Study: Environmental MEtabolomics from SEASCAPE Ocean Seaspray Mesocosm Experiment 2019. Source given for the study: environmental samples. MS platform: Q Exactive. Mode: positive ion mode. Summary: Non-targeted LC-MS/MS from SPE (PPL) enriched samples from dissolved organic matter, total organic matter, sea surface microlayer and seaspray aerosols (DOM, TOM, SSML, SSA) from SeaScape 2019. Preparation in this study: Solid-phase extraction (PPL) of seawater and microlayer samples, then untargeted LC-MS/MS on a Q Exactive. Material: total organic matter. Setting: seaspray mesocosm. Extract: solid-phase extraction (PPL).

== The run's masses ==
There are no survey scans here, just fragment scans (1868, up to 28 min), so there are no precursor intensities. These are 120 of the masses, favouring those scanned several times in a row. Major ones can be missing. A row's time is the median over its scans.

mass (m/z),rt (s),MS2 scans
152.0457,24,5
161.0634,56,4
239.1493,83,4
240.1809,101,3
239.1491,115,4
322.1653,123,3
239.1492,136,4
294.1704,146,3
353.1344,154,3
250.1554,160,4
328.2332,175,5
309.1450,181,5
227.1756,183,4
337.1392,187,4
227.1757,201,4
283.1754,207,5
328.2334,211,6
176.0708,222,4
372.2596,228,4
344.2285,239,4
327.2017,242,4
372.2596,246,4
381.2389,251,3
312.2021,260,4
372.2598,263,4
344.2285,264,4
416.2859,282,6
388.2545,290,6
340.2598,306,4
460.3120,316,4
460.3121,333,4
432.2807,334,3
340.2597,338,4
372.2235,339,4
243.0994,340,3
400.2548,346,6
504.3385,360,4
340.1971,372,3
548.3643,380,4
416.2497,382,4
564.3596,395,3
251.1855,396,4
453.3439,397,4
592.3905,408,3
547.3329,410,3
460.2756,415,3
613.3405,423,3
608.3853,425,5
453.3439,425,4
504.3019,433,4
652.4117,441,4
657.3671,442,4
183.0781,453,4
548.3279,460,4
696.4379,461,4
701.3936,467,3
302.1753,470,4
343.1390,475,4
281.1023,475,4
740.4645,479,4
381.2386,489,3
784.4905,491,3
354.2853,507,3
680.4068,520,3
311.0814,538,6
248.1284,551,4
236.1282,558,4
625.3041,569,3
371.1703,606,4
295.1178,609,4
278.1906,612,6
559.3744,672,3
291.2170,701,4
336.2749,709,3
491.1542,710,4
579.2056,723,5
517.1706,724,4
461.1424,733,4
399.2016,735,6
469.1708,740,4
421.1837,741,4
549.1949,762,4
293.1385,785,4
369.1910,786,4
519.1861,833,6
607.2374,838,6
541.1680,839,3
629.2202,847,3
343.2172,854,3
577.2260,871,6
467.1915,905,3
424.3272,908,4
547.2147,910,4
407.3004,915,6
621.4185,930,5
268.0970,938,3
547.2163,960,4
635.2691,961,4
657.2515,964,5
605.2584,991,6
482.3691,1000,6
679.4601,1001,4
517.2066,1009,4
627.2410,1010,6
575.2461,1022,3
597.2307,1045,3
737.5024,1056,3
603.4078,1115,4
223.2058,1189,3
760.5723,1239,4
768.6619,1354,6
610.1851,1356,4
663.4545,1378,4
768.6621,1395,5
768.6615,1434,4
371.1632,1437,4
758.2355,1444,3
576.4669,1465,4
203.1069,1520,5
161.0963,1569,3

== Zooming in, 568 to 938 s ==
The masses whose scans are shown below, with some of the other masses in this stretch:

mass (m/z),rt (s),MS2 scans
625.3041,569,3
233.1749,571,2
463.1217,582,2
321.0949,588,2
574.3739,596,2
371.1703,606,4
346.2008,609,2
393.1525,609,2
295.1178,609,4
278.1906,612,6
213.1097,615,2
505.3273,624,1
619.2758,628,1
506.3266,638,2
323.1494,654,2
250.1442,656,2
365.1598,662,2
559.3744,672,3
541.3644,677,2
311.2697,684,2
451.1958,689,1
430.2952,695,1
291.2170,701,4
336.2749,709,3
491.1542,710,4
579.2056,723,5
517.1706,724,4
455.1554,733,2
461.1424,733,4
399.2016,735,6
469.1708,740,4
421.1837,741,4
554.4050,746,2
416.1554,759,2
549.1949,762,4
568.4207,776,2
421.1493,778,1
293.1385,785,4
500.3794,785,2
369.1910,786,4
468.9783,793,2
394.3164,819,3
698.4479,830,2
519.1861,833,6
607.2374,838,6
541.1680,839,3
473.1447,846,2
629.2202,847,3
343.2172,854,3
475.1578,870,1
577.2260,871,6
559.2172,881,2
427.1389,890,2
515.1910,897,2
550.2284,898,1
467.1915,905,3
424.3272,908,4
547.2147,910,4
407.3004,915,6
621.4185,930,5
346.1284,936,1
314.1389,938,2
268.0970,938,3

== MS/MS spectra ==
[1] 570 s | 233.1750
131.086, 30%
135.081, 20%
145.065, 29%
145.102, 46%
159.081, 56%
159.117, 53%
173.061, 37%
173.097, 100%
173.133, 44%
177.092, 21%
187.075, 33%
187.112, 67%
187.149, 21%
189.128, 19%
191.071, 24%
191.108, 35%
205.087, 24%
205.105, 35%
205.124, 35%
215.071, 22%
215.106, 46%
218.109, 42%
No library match. No confident formula.

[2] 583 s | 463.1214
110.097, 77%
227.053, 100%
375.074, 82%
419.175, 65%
Best ion formula, uncertain: C20H24NaO11+. This scan alone may not settle the call.

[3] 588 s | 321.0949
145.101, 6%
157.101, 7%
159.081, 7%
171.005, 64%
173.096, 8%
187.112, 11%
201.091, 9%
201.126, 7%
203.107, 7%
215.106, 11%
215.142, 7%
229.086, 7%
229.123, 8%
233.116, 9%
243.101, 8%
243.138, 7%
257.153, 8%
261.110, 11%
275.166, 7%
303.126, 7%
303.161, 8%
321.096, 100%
Best ion formula, uncertain: C14H18NaO7+. Another ion of the same compound would help confirm this.
Peak assignments:
145.101 C11H13+
157.101 C12H13+
159.081 C11H11O+
173.096 C12H13O+
201.091 C13H13O2+
203.107 C13H15O2+
229.086 C14H13O3+
233.116 C12H18NaO3+ loss of C2O4
321.096 precursor

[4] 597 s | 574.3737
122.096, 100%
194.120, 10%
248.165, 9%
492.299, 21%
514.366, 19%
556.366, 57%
Best ion formula, uncertain: C33H52NO7+. Another ion of the same compound would help confirm this.
Peak assignments:
122.096 C8H12N+
248.165 C15H22NO2+
514.366 C32H50O5+•

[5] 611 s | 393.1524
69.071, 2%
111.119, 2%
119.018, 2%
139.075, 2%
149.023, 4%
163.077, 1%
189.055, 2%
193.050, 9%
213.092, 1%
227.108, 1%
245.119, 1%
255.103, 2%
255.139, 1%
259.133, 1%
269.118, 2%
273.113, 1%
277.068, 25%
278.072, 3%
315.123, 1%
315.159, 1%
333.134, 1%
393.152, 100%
Likely formula C18H26O8 ([M+Na]+, ion C18H26NaO8+).
Peak assignments:
139.075 C8H11O2+
149.023 C8H5O3+
189.055 C11H9O3+
193.050 C10H9O4+
255.139 C17H19O2+
259.133 C16H19O3+
269.118 C17H17O3+
273.113 C16H17O4+
277.068 C12H14NaO6+
315.123 C18H19O5+
333.134 C18H21O6+
393.152 precursor

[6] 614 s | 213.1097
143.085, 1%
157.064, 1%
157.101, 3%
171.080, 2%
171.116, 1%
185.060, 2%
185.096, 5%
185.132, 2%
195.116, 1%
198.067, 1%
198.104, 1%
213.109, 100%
The ion is C9H18NaO4+. Another ion of the same compound would help confirm this.

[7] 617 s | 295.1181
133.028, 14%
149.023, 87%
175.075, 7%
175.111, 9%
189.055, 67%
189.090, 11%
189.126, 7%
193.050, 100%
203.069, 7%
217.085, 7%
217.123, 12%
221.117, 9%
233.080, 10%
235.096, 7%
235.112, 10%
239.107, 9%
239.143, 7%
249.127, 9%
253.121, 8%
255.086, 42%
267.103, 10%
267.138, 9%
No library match. Ranked ion formulas (unconfirmed): C15H19O6+, score 0.70. Top candidate: [M+H]+ of C15H18O6. If C15H19O6+: fragments: 255.086 C12H15O6+, 235.096 C13H15O4+, 233.080 C13H13O4+, 221.117 C13H17O3+, 217.123 C14H17O2+, 193.050 C10H9O4+, 189.055 C11H9O3+, 175.111 C12H15O+, 175.075 C11H11O2+, 149.023 C8H5O3+, 133.028 C8H5O2+.

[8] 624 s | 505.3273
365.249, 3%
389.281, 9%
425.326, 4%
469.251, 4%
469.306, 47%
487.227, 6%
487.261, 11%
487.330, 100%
The ion is C28H45N2O6+. This scan alone may not settle the call. Some main peaks are unassigned, so the spectrum may be mixed.

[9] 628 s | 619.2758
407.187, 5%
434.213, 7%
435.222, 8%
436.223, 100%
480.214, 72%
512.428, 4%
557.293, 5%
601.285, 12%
Likely formula C33H38N4O8 ([M+H]+, ion C33H39N4O8+). Likely class: Tetrapyrroles and derivatives.
Peak assignments:
407.187 C26H23N4O+
436.223 C25H30N3O4+
480.214 C26H30N3O6+

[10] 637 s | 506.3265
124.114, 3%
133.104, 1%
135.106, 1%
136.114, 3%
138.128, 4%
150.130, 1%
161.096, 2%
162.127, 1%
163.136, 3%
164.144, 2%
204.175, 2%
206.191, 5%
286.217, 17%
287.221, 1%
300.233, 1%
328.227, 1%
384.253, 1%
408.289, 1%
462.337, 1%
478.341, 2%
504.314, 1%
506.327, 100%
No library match. Ranked ion formulas (unconfirmed): C32H44NO4+, score 0.87. Top candidate: [M+H]+ of C32H43NO4. If C32H44NO4+: assigned ions: 462.337 C31H44NO2+, 408.289 C27H38NO2+, 384.253 C24H34NO3+, 328.227 C21H30NO2+, 300.233 C20H30NO+, 286.217 C19H28NO+, 206.191 C14H24N+, 204.175 C14H22N+, 164.144 C11H18N+, 162.127 C11H16N+, 161.096 C11H13O+, 138.128 C9H16N+.

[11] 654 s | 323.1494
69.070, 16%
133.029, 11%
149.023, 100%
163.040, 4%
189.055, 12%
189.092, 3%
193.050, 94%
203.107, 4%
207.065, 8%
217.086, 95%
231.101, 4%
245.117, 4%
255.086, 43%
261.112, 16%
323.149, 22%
Likely formula C17H22O6 ([M+H]+, ion C17H23O6+). Likely class: Benzene and substituted derivatives.
Peak assignments:
69.070 C5H9+
133.029 C8H5O2+
149.023 C8H5O3+
163.040 C9H7O3+
189.055 C11H9O3+
193.050 C10H9O4+
207.065 C11H11O4+
217.086 C13H13O3+
255.086 C12H15O6+ loss of C5H8
261.112 C15H17O4+ loss of C2H6O2
323.149 precursor

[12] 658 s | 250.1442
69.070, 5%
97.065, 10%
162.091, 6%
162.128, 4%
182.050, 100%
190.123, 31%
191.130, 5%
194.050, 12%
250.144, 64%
The ion is C14H20NO3+.

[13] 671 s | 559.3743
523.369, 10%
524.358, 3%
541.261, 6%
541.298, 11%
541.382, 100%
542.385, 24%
Best ion formula, uncertain: C32H51N2O6+. This scan alone may not settle the call.

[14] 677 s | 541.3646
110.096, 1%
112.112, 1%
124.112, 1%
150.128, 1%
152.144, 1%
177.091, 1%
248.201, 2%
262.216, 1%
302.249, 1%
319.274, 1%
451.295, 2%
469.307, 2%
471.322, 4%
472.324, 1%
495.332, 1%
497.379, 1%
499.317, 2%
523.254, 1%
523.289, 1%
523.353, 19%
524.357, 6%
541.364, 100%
Likely formula C32H48N2O5 ([M+H]+, ion C32H49N2O5+).
Peak assignments:
110.096 C7H12N+
112.112 C7H14N+
124.112 C8H14N+
150.128 C10H16N+
152.144 C10H18N+
177.091 C11H13O2+
248.201 C16H26NO+
319.274 C20H35N2O+
451.295 C28H39N2O3+ loss of C4H10O2
469.307 C28H41N2O4+ loss of C4H8O
471.322 C28H43N2O4+ loss of C4H6O
499.317 C29H43N2O5+ loss of C3H6
523.353 C32H47N2O4+ loss of H2O
541.364 precursor

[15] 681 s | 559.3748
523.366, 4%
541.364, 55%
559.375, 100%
Best ion formula, uncertain: C32H51N2O6+. This scan alone may not settle the call.
Peak assignments:
541.364 C32H49N2O5+ loss of H2O
559.375 precursor

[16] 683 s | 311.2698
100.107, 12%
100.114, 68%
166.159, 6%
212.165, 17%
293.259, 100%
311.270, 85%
Tentatively 1,8-diazacycloicosane-9,20-dione, O=C1CCCCCCCCCCC(=O)NCCCCCCN1 (C18H34N2O2, [M+H]+). This scan alone may not settle the call.
Possible structures for C18H34N2O2 [M+H]+ (probability):
1,8-diazacycloicosane-9,20-dione, O=C1CCCCCCCCCCC(=O)NCCCCCCN1 (51%)
none of these (49%)
Peak assignments:
166.159 C11H20N+
212.165 C12H22NO2+ loss of C6H13N
293.259 C18H33N2O+ loss of H2O
311.270 precursor

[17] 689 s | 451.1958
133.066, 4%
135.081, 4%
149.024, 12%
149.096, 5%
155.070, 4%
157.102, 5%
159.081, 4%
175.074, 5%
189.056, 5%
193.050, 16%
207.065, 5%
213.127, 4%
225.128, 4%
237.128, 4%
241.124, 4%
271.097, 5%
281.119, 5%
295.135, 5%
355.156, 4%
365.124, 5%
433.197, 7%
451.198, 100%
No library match. No confident formula. Fragments with one fitting formula: 157.102 C12H13+, 155.070 C8H11O3+, 135.081 C9H11O+.

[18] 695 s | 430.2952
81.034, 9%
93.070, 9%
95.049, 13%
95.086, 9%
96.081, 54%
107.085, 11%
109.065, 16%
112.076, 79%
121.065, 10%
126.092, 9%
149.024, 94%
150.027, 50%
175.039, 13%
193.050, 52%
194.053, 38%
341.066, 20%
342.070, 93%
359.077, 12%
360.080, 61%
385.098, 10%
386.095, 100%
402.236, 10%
The ion is C26H40NO4+. This scan alone may not settle the call.

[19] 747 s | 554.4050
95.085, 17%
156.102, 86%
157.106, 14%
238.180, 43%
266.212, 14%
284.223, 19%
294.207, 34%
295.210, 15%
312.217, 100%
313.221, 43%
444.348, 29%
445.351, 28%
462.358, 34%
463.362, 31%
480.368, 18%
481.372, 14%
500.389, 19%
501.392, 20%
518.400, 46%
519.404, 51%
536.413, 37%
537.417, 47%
Likely formula C31H55NO7 ([M+H]+, ion C31H56NO7+). This scan alone may not settle the call.
Peak assignments:
95.085 C7H11+
156.102 C8H14NO2+
238.180 C14H24NO2+
266.212 C16H28NO2+
284.223 C16H30NO3+
294.207 C17H28NO3+
312.217 C17H30NO4+
444.348 C28H46NO3+
462.358 C28H48NO4+ loss of C3H8O3
463.362 C25H51O7+ loss of C6H5N
480.368 C28H50NO5+ loss of C3H6O2

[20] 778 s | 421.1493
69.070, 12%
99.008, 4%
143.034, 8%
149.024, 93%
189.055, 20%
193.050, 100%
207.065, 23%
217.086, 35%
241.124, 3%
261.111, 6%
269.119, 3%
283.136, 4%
Best ion formula, uncertain: C21H25O9+.
Peak assignments:
69.070 C5H9+
143.034 C6H7O4+
149.024 C8H5O3+
189.055 C11H9O3+
193.050 C10H9O4+
207.065 C11H11O4+
217.086 C13H13O3+

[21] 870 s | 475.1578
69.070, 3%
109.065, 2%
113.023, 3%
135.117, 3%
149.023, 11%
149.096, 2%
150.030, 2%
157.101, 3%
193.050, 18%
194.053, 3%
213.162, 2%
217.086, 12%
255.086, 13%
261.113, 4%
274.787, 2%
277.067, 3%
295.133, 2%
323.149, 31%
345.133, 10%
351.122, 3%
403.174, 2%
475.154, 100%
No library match. Ranked ion formulas (unconfirmed): C22H28NaO10+, score 0.36. Fragments with one fitting formula: 157.101 C12H13+, 150.030 C6H4N3O2+, 149.096 C10H13O+, 135.117 C10H15+, 113.023 C5H5O3+, 109.065 C7H9O+, 69.070 C5H9+.

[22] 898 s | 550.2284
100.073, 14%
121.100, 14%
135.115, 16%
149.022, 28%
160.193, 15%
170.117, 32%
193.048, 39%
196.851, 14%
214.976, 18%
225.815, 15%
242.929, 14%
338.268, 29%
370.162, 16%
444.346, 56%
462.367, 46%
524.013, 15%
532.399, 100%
Best ion formula, uncertain: C27H36NO11+. Another ion of the same compound would help confirm this.

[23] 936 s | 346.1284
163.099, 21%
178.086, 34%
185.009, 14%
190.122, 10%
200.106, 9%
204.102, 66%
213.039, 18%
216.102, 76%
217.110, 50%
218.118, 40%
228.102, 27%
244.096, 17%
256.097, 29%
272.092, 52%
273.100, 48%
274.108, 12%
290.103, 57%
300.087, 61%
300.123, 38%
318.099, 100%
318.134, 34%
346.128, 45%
The ion is C18H20NO6+.
Peak assignments:
163.099 C10H13NO+•
178.086 C10H12NO2+
185.009 C7H5O6+
200.106 C13H14NO+
204.102 C12H14NO2+
213.039 C9H9O6+
216.102 C13H14NO2+
217.110 C13H15NO2+•
218.118 C13H16NO2+
228.102 C14H14NO2+
244.096 C14H14NO3+
256.097 C15H14NO3+ loss of C3H6O3
272.092 C15H14NO4+ loss of C3H6O2
273.100 C15H15NO4+•
274.108 C15H16NO4+ loss of C3H4O2
290.103 C15H16NO5+ loss of C3H4O
300.087 C16H14NO5+ loss of C2H6O
300.123 C17H18NO4+ loss of CH2O2
318.134 C17H20NO5+ loss of CO
346.128 precursor

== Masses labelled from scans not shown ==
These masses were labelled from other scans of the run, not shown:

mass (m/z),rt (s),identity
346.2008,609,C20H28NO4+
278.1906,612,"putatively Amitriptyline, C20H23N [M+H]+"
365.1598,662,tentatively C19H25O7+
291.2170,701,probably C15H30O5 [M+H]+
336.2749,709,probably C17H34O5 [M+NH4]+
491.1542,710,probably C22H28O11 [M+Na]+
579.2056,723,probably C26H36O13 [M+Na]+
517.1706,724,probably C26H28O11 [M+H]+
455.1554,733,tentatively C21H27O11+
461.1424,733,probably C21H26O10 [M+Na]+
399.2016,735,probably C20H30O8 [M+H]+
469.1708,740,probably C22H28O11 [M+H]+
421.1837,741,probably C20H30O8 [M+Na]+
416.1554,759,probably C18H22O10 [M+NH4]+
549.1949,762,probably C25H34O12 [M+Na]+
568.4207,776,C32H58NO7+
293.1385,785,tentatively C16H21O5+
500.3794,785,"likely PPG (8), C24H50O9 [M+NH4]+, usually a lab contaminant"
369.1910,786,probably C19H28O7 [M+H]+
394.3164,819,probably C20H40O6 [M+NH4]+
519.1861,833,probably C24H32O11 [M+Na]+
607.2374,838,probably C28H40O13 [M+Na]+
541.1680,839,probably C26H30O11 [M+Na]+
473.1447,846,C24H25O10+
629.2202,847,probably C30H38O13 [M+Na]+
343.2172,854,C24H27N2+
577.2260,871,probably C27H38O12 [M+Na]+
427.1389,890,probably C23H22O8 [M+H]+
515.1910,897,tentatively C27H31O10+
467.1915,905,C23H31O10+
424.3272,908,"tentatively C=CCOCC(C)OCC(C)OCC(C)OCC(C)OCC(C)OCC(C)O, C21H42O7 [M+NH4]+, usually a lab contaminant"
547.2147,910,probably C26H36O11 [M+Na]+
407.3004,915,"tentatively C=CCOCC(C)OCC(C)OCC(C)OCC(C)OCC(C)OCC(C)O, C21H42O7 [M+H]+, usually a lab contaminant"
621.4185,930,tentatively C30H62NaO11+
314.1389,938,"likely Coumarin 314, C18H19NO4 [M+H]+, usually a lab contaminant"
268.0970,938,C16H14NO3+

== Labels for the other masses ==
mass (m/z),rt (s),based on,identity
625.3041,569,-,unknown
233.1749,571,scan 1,unknown
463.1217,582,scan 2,tentatively C20H24NaO11+
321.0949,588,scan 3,tentatively C14H18NaO7+
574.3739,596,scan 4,tentatively C33H52NO7+
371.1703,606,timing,probably [M+H]+ of the molecule that gives 393.1525 (C18H26O8)
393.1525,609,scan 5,probably C18H26O8 [M+Na]+
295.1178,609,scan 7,unknown
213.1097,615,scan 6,probably C9H18NaO4+
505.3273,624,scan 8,probably C28H45N2O6+ (the spectrum may be mixed)
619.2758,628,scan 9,probably C33H38N4O8 [M+H]+
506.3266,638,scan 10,unknown
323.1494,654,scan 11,probably C17H22O6 [M+H]+
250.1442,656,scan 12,probably C14H20NO3+
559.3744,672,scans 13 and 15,tentatively C32H51N2O6+
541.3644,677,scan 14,probably C32H48N2O5 [M+H]+
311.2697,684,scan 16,"tentatively 1,8-diazacycloicosane-9,20-dione, C18H34N2O2 [M+H]+, usually a lab contaminant"
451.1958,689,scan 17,unknown
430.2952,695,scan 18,probably C26H40NO4+
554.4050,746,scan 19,probably C31H55NO7 [M+H]+
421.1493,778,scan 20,tentatively C21H25O9+
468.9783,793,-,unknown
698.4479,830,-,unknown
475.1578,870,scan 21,unknown
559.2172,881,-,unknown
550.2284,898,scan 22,tentatively C27H36NO11+
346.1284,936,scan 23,C18H20NO6+

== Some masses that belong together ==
- At 609 s, 2 masses probably come from one molecule, C18H26O8: 393.1525 [M+Na]+ and 371.1703 [M+H]+.